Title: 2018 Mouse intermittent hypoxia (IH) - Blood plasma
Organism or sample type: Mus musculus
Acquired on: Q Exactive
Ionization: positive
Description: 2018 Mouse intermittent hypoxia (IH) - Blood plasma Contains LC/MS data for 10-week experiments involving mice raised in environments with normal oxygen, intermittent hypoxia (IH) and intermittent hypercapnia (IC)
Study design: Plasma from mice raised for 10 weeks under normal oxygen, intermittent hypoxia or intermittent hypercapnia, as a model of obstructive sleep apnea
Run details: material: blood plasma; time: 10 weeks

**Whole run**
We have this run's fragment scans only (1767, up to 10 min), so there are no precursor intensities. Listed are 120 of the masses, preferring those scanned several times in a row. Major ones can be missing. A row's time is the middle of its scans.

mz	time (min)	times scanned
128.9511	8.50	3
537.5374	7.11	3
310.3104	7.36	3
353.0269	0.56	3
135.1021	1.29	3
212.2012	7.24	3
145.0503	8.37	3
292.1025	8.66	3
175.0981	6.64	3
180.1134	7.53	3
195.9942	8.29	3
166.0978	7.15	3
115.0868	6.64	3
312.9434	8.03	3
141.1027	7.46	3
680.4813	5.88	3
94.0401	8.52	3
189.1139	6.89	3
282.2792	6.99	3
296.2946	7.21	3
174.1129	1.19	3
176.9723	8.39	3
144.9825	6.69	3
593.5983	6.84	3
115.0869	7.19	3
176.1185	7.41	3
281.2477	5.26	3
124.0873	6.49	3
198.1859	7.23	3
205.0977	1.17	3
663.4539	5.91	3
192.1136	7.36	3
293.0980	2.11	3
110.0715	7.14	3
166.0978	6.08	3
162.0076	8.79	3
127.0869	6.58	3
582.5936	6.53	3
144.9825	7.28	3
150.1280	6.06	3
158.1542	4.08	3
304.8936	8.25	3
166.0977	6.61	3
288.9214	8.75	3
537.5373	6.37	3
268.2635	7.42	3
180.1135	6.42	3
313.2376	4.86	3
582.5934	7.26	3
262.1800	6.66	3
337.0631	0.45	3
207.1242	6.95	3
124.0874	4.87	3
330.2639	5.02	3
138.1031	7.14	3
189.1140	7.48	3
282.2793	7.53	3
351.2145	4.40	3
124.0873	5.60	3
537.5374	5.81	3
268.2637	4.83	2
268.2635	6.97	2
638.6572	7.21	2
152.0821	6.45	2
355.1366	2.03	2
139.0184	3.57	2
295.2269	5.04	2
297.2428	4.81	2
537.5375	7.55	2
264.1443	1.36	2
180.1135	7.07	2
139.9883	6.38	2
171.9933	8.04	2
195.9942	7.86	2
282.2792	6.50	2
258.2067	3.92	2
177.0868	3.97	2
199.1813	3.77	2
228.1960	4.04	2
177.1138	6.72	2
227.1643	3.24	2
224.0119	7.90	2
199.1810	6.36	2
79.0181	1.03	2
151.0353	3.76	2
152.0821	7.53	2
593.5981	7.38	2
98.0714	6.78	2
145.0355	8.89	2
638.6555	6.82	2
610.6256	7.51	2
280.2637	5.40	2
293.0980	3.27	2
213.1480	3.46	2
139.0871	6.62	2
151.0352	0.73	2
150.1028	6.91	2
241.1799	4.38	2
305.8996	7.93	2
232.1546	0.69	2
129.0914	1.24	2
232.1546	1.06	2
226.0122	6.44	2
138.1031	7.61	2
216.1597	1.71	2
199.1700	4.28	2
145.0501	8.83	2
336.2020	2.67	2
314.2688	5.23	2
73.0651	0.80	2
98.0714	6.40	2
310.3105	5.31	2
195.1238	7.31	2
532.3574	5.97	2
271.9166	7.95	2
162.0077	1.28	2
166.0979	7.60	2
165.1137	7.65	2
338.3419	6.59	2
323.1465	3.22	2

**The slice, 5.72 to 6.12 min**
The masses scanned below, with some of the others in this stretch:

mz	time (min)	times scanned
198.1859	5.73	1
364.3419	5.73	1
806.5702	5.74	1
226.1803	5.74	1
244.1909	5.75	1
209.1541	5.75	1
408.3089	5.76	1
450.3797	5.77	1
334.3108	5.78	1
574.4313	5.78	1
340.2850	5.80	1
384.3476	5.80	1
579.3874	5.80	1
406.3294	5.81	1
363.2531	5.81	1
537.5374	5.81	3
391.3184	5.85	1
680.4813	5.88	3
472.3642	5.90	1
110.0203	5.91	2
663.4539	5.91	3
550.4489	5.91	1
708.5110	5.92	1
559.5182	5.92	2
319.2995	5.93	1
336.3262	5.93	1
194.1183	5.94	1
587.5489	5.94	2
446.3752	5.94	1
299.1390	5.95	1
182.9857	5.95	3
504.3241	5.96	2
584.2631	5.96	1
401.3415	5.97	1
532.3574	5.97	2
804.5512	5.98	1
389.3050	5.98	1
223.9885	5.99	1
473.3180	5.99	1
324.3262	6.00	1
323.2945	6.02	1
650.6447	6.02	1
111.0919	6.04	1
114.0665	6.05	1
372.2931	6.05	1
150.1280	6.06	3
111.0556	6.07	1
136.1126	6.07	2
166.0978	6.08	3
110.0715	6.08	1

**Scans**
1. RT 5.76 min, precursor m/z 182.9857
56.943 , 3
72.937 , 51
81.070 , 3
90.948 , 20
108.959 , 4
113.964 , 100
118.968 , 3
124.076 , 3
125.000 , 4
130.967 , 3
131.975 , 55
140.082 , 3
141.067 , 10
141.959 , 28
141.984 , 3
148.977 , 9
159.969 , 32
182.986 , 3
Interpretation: Likely inorganic or metal-containing ion. (p = 0.80)

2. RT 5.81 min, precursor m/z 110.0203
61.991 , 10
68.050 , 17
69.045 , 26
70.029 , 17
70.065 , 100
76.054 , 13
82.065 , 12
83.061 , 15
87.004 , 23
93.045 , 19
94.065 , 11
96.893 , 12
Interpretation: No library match. No formula scored well. Small ions: 70.029 C3H4NO+.

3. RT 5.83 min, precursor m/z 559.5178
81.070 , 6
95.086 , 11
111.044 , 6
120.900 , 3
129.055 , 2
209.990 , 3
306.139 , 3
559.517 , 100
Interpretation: Tentatively N-[2-(hexadecanoylamino)ethyl]hexadecanamide, CCCCCCCCCCCCCCCC(=O)NCCNC(=O)CCCCCCCCCCCCCCC or a related isomer (C34H68N2O2, [M+Na]+). (p = 0.62). Class: Fatty Acyls. Another ion of the same compound would help confirm this.
Peak formulas, by exact mass:
- 559.517: precursor
- 111.044: C6H7O2+
- 95.086: C7H11+
- 81.070: C6H9+

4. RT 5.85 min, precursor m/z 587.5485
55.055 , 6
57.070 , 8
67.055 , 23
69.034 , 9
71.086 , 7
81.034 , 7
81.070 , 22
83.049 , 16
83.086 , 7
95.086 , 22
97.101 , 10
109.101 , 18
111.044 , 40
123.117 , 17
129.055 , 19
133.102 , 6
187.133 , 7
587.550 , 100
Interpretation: Tentative composition C36H72N2NaO2+. Another ion of the same compound would help confirm this. (p = 0.73).
Peak formulas, by exact mass:
- 587.550: precursor
- 133.102: C10H13+
- 123.117: C9H15+
- 111.044: C6H7O2+
- 109.101: C8H13+
- 97.101: C7H13+
- 95.086: C7H11+
- 83.086: C6H11+
- 83.049: C5H7O+
- 81.070: C6H9+
- 81.034: C5H5O+
- 71.086: C5H11+
- 69.034: C4H5O+
- 67.055: C5H7+
- 57.070: C4H9+
- 55.055: C4H7+

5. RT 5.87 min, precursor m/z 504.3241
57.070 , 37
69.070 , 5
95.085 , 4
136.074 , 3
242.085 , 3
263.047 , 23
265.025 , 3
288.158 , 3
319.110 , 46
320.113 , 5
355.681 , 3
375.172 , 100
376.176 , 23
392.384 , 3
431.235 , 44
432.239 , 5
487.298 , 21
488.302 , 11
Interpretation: Tentatively CC(C)(C)c1cc2c(c(C(C)(C)C)c1)OP(=O)(O)Oc1c(cc(C(C)(C)C)cc1C(C)(C)C)C2 (C29H43O4P, [M+NH4]+). (p = 0.59).
Candidates for C29H43O4P [M+NH4]+, with the chance of each:
- CC(C)(C)c1cc2c(c(C(C)(C)C)c1)OP(=O)(O)Oc1c(cc(C(C)(C)C)cc1C(C)(C)C)C2 59%
- something else 41%
Peak formulas, by exact mass:
- 487.298: C29H44O4P+ (NH3 lost)
- 431.235: C25H36O4P+ (C4H11N lost)
- 375.172: C21H28O4P+ (C8H19N lost)
- 319.110: C17H20O4P+ (C12H27N lost)
- 263.047: C13H12O4P+
- 95.085: C7H11+
- 69.070: C5H9+
- 57.070: C4H9+

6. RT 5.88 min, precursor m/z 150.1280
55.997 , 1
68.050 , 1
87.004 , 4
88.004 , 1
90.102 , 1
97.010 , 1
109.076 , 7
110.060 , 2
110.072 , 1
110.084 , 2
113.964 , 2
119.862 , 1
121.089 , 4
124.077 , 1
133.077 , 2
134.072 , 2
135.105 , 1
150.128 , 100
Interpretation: Tentative composition C10H16N+.

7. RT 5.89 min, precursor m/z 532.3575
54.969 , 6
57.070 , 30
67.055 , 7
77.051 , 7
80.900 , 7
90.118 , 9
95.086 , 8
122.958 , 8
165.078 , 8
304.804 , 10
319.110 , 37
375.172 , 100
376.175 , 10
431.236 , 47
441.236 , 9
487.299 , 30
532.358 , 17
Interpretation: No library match. No formula scored well. Mass differences fit C2H7N to 487.299. Small ions: 95.086 C7H11+, 67.055 C5H7+, 57.070 C4H9+.

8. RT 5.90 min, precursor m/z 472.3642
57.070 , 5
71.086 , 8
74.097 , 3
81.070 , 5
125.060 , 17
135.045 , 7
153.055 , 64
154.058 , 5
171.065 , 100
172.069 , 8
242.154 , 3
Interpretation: C26H50NO6+; most likely C26H46O6 as [M+NH4]+. No structure assigned. (p = 0.93).
Peak formulas, by exact mass:
- 171.065: C8H11O4+
- 153.055: C8H9O3+
- 135.045: C8H7O2+
- 125.060: C7H9O2+
- 81.070: C6H9+
- 71.086: C5H11+
- 57.070: C4H9+

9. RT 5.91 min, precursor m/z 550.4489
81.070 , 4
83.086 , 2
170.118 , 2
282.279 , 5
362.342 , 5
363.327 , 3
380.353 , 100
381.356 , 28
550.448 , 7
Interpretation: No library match. Formula candidates: C33H60NO5+, score 0.22.

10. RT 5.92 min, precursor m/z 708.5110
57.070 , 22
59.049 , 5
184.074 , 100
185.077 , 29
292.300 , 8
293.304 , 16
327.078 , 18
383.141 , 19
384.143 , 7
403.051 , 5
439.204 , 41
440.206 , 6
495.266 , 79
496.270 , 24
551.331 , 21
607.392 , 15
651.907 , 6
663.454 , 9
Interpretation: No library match. No formula scored well. Small ions: 59.049 C3H7O+, 57.070 C4H9+.

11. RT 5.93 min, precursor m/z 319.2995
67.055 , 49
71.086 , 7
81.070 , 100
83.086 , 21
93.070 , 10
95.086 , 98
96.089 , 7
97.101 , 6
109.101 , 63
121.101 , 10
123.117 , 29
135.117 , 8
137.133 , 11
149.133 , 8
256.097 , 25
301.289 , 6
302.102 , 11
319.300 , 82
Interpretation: Composition C22H39O+; not identified further. (p = 1.00). Class: Fatty Acyls.
Peak formulas, by exact mass:
- 319.300: precursor
- 301.289: C22H37+ (H2O lost)
- 149.133: C11H17+ (C11H22O lost)
- 137.133: C10H17+ (C12H22O lost)
- 135.117: C10H15+ (C12H24O lost)
- 123.117: C9H15+ (C13H24O lost)
- 121.101: C9H13+ (C13H26O lost)
- 109.101: C8H13+
- 97.101: C7H13+
- 95.086: C7H11+
- 93.070: C7H9+
- 83.086: C6H11+
- 81.070: C6H9+
- 71.086: C5H11+
- 67.055: C5H7+

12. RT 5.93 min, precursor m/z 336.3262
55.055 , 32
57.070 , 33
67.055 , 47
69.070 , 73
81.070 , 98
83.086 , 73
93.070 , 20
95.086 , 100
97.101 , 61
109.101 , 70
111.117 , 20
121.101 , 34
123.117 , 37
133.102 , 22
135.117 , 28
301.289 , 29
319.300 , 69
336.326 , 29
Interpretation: Tentatively the lipid FA 22:2 amide (C22H41NO, [M+H]+). (p = 0.61).
Peak formulas, by exact mass:
- 336.326: precursor
- 319.300: C22H39O+ (NH3 lost)
- 301.289: C22H37+ (H2O + NH3 lost)
- 135.117: C10H15+
- 133.102: C10H13+
- 123.117: C9H15+
- 121.101: C9H13+
- 111.117: C8H15+
- 109.101: C8H13+
- 97.101: C7H13+
- 95.086: C7H11+
- 93.070: C7H9+
- 83.086: C6H11+
- 81.070: C6H9+
- 69.070: C5H9+
- 67.055: C5H7+
- 57.070: C4H9+
- 55.055: C4H7+

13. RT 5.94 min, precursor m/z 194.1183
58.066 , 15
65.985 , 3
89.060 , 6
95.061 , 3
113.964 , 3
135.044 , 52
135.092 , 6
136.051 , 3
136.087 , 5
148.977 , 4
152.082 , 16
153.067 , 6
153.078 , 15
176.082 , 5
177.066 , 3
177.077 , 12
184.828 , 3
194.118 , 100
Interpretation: Tentative composition C11H16NO2+. A better scan would help confirm this. (p = 0.89).
Candidates for C11H16NO2 [M]+, with the chance of each:
- (4-carboxyphenyl)methyl-trimethylazanium, C[N+](C)(C)Cc1ccc(C(=O)O)cc1 34%
- something else 66%
Peak formulas, by exact mass:
- 194.118: precursor
- 135.044: C8H7O2+ (C3H9N lost)
- 58.066: C3H8N+ (C8H8O2 lost)

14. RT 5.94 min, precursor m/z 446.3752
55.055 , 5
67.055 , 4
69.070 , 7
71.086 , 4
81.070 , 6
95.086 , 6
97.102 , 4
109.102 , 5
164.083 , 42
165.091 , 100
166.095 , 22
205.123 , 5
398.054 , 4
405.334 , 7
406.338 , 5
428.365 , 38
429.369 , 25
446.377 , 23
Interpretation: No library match. Formula candidates: C27H48N3O2+, score 0.85. If right, neutral C27H47N3O2, [M+H]+. If C27H48N3O2+: fragment formulas: 428.365 C27H46N3O+, 205.123 C13H17O2+, 165.091 C10H13O2+, 109.102 C8H13+, 95.086 C7H11+, 81.070 C6H9+, 71.086 C5H11+, 69.070 C5H9+, 67.055 C5H7+, 55.055 C4H7+. Mass differences fit H2O to 428.365.

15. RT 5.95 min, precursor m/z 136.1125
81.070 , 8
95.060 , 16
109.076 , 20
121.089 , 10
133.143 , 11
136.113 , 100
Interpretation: Tentative composition C9H14N+.

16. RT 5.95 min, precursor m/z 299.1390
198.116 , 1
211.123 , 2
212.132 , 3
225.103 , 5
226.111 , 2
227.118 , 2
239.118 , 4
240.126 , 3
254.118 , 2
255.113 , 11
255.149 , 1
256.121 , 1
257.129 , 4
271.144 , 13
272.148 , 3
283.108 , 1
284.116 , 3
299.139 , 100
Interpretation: Tentative composition C17H19N2O3+. (p = 0.52).
Peak formulas, by exact mass:
- 299.139: precursor
- 284.116: C16H16N2O3+•
- 283.108: C16H15N2O3+ (CH4 lost)
- 271.144: C16H19N2O2+ (CO lost)
- 257.129: C15H17N2O2+ (C2H2O lost)
- 255.149: C16H19N2O+ (CO2 lost)
- 255.113: C15H15N2O2+ (C2H4O lost)
- 254.118: C16H16NO2+ (CH3NO lost)
- 240.126: C15H16N2O+•
- 239.118: C15H15N2O+ (C2H4O2 lost)
- 227.118: C14H15N2O+ (C3H4O2 lost)
- 226.111: C14H14N2O+•
- 225.103: C14H13N2O+ (C3H6O2 lost)
- 212.132: C14H16N2+•
- 211.123: C14H15N2+ (C3H4O3 lost)

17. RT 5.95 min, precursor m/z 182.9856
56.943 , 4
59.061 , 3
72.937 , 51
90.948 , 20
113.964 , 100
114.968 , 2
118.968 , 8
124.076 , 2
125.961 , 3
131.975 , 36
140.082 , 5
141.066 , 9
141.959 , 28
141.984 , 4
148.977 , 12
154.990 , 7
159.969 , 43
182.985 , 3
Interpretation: Likely inorganic or metal-containing ion. (p = 0.80)

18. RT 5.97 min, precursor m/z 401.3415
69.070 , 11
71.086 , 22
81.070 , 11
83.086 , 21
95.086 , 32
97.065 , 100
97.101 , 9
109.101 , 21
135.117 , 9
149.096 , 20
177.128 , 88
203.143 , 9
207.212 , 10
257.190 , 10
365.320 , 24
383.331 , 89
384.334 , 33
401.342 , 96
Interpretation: [M+H]+ of C27H44O2. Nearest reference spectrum 7-alpha-hydroxy-4-cholesten-3-one, CC(C)CCCC(C)C1CCC2C3C(O)CC4=CC(=O)CCC4(C)C3CCC12C; the fit is partial, so an isomer is as likely. Compound class: Lipids and lipid-like molecules > Steroids and steroid derivatives.
Peak formulas, by exact mass:
- 401.342: precursor
- 383.331: C27H43O+ (H2O lost)
- 365.320: C27H41+ (2 H2O lost)
- 257.190: C18H25O+ (C9H20O lost)
- 207.212: C15H27+ (C12H18O2 lost)
- 203.143: C14H19O+ (C13H26O lost)
- 177.128: C12H17O+
- 149.096: C10H13O+
- 135.117: C10H15+
- 109.101: C8H13+
- 97.065: C6H9O+
- 95.086: C7H11+
- 83.086: C6H11+
- 81.070: C6H9+
- 71.086: C5H11+

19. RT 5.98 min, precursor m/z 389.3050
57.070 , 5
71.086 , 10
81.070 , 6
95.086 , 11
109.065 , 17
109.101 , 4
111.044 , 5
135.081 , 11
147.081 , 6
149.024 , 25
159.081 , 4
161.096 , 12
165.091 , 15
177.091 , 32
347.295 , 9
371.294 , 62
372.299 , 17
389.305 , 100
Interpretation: Composition C25H41O3+; not identified further. (p = 0.98).
Peak formulas, by exact mass:
- 389.305: precursor
- 371.294: C25H39O2+ (H2O lost)
- 347.295: C23H39O2+ (C2H2O lost)
- 177.091: C11H13O2+
- 165.091: C10H13O2+
- 161.096: C11H13O+
- 159.081: C11H11O+
- 149.024: C8H5O3+
- 147.081: C10H11O+
- 135.081: C9H11O+
- 111.044: C6H7O2+
- 109.101: C8H13+
- 109.065: C7H9O+
- 95.086: C7H11+
- 81.070: C6H9+
- 71.086: C5H11+
- 57.070: C4H9+

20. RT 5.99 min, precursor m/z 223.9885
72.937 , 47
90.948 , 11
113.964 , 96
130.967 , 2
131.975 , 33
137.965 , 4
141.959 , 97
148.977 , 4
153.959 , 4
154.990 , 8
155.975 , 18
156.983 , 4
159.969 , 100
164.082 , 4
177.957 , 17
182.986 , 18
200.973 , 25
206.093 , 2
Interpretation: Likely inorganic or metal-containing ion. (p = 0.80)

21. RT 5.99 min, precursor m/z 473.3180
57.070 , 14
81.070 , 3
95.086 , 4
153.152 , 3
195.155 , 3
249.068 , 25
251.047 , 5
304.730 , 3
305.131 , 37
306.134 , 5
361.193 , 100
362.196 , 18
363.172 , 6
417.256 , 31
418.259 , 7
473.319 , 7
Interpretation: C29H46O3P+; most likely C29H45O3P as [M+H]+. No structure assigned. (p = 0.93). Class: Benzene and substituted derivatives.
Candidates for C29H45O3P [M+H]+, with the chance of each:
- CC(C)(C)c1ccc(OP(C)(=O)Oc2ccc(C(C)(C)C)cc2C(C)(C)C)c(C(C)(C)C)c1 25%
- bis(2,4-ditert-butylphenyl) methyl phosphite, COP(Oc1ccc(C(C)(C)C)cc1C(C)(C)C)Oc1ccc(C(C)(C)C)cc1C(C)(C)C 14%
- Cc1cc(C(C)(C)C)c(OP(O)Oc2ccc(C(C)(C)C)cc2C(C)(C)C)c(C(C)(C)C)c1 11%
- something else 50%
Peak formulas, by exact mass:
- 473.319: precursor
- 417.256: C25H38O3P+ (C4H8 lost)
- 361.193: C21H30O3P+ (C8H16 lost)
- 305.131: C17H22O3P+ (C12H24 lost)
- 249.068: C13H14O3P+
- 57.070: C4H9+

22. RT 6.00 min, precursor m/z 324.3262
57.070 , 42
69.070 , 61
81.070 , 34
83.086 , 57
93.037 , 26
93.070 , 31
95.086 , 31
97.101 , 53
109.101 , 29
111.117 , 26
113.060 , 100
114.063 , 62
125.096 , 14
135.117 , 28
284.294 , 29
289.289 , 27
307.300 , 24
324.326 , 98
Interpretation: Composition C21H42NO+; not identified further. (p = 1.00). Class: Fatty Acyls.
Peak formulas, by exact mass:
- 324.326: precursor
- 307.300: C21H39O+ (NH3 lost)
- 289.289: C21H37+ (H2O + NH3 lost)
- 284.294: C18H38NO+ (C3H4 lost)
- 135.117: C10H15+
- 125.096: C8H13O+ (C13H29N lost)
- 111.117: C8H15+
- 109.101: C8H13+
- 97.101: C7H13+
- 95.086: C7H11+
- 93.070: C7H9+
- 83.086: C6H11+
- 81.070: C6H9+
- 69.070: C5H9+
- 57.070: C4H9+

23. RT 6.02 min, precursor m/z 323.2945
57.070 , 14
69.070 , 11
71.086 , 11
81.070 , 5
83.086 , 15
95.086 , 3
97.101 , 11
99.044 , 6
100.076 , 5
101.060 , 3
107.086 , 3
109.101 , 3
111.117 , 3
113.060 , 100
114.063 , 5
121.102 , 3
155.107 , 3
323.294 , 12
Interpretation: Composition C21H39O2+; not identified further. (p = 1.00).
Peak formulas, by exact mass:
- 323.294: precursor
- 113.060: C6H9O2+
- 99.044: C5H7O2+
- 97.101: C7H13+
- 83.086: C6H11+
- 81.070: C6H9+
- 71.086: C5H11+
- 69.070: C5H9+
- 57.070: C4H9+

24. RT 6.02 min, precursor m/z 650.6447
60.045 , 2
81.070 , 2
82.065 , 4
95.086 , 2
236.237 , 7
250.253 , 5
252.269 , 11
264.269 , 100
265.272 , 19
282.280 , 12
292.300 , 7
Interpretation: Cer 18:1;O2/24:0, C42H83NO3, [M+H]+; ceramide by its class-specific fragments. Double-bond positions are not determined.
Peak formulas, by exact mass:
- 292.300: C20H38N+
- 282.280: C18H36NO+
- 264.269: C18H34N+
- 252.269: C17H34N+
- 250.253: C17H32N+
- 236.237: C16H30N+
- 82.065: C5H8N+

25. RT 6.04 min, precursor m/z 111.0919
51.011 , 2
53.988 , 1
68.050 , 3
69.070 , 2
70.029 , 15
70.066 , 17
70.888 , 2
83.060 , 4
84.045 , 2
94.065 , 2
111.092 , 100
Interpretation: Composition C6H11N2+; not identified further. (p = 0.97).
Peak formulas, by exact mass:
- 111.092: precursor
- 94.065: C6H8N+ (NH3 lost)
- 83.060: C4H7N2+ (C2H4 lost)
- 70.066: C4H8N+ (C2H3N lost)
- 69.070: C5H9+ (CH2N2 lost)
- 68.050: C4H6N+ (C2H5N lost)
- 51.011: C3HN+•

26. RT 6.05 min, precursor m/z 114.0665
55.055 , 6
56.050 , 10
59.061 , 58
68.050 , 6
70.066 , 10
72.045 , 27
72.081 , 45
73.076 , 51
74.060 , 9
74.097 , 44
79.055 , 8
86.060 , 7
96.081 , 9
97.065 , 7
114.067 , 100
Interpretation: Tentative composition C4H8N3O+.

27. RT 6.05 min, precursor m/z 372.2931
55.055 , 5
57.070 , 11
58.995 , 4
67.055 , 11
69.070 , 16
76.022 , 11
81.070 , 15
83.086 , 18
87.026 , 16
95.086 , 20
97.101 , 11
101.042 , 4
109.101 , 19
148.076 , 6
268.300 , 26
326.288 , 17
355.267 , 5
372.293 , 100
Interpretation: C21H42NO2S+; most likely C21H41NO2S as [M+H]+. No structure assigned. (p = 0.89). Class: Carboxylic acids and derivatives.
Candidates for C21H41NO2S [M+H]+, with the chance of each:
- CCCCCCCCCCCCCCCCCC1NC(C(=O)O)CS1 (in silico) 20%
- something else 80%
Peak formulas, by exact mass:
- 372.293: precursor
- 355.267: C21H39O2S+ (NH3 lost)
- 326.288: C20H40NS+ (CH2O2 lost)
- 268.300: C18H38N+ (C3H4O2S lost)
- 109.101: C8H13+
- 101.042: C5H9S+
- 97.101: C7H13+
- 95.086: C7H11+
- 87.026: C4H7S+
- 83.086: C6H11+
- 81.070: C6H9+
- 76.022: C2H6NS+
- 69.070: C5H9+
- 67.055: C5H7+
- 58.995: C2H3S+
- 57.070: C4H9+
- 55.055: C4H7+

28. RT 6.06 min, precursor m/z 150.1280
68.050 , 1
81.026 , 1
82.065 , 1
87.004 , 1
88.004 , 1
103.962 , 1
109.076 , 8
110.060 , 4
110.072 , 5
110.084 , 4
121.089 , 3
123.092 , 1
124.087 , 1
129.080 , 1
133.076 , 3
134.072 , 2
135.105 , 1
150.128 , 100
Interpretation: Tentative composition C10H16N+.

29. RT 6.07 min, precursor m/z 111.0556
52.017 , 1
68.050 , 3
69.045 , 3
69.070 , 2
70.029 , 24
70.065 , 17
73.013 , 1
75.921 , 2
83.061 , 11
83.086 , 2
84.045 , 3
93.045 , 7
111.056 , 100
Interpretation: Composition C5H7N2O+; not identified further. (p = 1.00).
Peak formulas, by exact mass:
- 111.056: precursor
- 93.045: C5H5N2+ (H2O lost)
- 84.045: C4H6NO+ (HCN lost)
- 83.061: C4H7N2+ (CO lost)
- 70.029: C3H4NO+ (C2H3N lost)
- 69.045: C3H5N2+ (C2H2O lost)
- 68.050: C4H6N+ (HNCO lost)
- 52.017: C3H2N+ (C2H5NO lost)

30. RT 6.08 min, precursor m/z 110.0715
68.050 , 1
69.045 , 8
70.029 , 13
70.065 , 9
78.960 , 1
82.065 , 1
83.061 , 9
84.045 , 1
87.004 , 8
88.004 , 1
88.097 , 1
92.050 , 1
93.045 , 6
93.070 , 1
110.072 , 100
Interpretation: Composition C5H8N3+; not identified further. (p = 1.00).
Peak formulas, by exact mass:
- 110.072: precursor
- 93.045: C5H5N2+ (NH3 lost)
- 83.061: C4H7N2+ (HCN lost)
- 70.065: C4H8N+ (CN2 lost)
- 69.045: C3H5N2+ (C2H3N lost)
- 68.050: C4H6N+ (CH2N2 lost)

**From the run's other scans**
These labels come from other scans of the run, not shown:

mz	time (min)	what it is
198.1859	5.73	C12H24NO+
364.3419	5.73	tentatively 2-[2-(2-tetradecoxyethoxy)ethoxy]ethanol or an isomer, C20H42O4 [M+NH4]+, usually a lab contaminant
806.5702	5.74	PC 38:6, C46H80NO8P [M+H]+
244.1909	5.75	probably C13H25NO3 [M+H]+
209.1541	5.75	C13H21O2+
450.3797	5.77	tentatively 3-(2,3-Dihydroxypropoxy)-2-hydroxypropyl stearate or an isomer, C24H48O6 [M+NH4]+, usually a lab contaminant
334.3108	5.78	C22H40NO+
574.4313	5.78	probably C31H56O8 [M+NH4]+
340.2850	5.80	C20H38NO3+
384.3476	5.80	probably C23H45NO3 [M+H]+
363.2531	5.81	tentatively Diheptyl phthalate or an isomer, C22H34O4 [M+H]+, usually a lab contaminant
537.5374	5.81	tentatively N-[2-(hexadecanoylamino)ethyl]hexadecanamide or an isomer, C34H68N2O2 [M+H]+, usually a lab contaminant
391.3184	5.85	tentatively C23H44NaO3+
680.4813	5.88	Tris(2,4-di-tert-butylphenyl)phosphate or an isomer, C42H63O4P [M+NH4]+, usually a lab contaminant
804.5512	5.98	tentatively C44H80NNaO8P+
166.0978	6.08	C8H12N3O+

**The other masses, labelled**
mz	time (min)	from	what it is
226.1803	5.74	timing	probably [M+H-H2O]+ of the molecule that gives 244.1909 (C13H25NO3)
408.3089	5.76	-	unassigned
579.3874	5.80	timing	probably [M+Na]+ of the molecule that gives 574.4313 (C31H56O8)
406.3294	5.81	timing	probably [M+Na]+ of the molecule that gives 384.3476 (C23H45NO3)
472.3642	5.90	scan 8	probably C26H46O6 [M+NH4]+
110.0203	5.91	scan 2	unassigned
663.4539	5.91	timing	probably [M+H]+ of the molecule that gives 680.4813 (Tris(2,4-di-tert-butylphenyl)phosphate or an isomer), usually a lab contaminant
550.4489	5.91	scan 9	unassigned
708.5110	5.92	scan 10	unassigned
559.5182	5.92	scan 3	tentatively N-[2-(hexadecanoylamino)ethyl]hexadecanamide or an isomer, C34H68N2O2 [M+Na]+, usually a lab contaminant
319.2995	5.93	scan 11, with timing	probably [M+H-NH3]+ of the molecule that gives 336.3262 (tentatively FA 22:2 amide), usually a lab contaminant
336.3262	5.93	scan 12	tentatively FA 22:2 amide, C22H41NO [M+H]+, usually a lab contaminant
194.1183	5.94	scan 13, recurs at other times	tentatively C11H16NO2+ (perhaps background, or a peak's tail)
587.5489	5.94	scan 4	tentatively C36H72N2NaO2+
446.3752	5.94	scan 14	unassigned
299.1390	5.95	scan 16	tentatively C17H19N2O3+
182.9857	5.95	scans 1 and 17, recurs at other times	probably an inorganic or metal-containing ion (perhaps background, or a peak's tail)
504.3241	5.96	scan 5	tentatively CC(C)(C)c1cc2c(c(C(C)(C)C)c1)OP(=O)(O)Oc1c(cc(C(C)(C)C)cc1C(C)(C)C)C2, C29H43O4P [M+NH4]+, usually a lab contaminant
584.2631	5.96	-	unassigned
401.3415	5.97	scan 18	tentatively 7-alpha-hydroxy-4-cholesten-3-one or an isomer, C27H44O2 [M+H]+
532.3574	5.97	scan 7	unassigned
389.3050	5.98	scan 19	C25H41O3+
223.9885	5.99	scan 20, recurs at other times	probably an inorganic or metal-containing ion (perhaps background, or a peak's tail)
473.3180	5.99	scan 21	probably C29H45O3P [M+H]+
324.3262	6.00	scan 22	C21H42NO+
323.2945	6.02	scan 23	C21H39O2+
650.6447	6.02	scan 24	Cer 18:1;O2/24:0, C42H83NO3 [M+H]+
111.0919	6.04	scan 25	C6H11N2+
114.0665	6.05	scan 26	tentatively C4H8N3O+
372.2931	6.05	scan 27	probably C21H41NO2S [M+H]+
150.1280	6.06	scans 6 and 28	tentatively C10H16N+
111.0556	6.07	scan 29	C5H7N2O+
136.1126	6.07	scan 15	tentatively C9H14N+
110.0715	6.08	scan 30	C5H8N3+

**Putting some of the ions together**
- At 5.75 min, 2 masses probably come from one molecule, C13H25NO3: 244.1909 [M+H]+ and 226.1803 [M+H-H2O]+.
- At 5.78 min, 2 masses probably come from one molecule, C31H56O8: 574.4313 [M+NH4]+ and 579.3874 [M+Na]+.
- At 5.80 min, 2 masses probably come from one molecule, C23H45NO3: 384.3476 [M+H]+ and 406.3294 [M+Na]+.
- At 5.88 min, 2 masses probably come from one molecule, Tris(2,4-di-tert-butylphenyl)phosphate or an isomer (C42H63O4P), usually a lab contaminant: 680.4813 [M+NH4]+ and 663.4539 [M+H]+.
- At 5.93 min, 2 masses probably come from one molecule, tentatively FA 22:2 amide (C22H41NO), usually a lab contaminant: 336.3262 [M+H]+ and 319.2995 [M+H-NH3]+.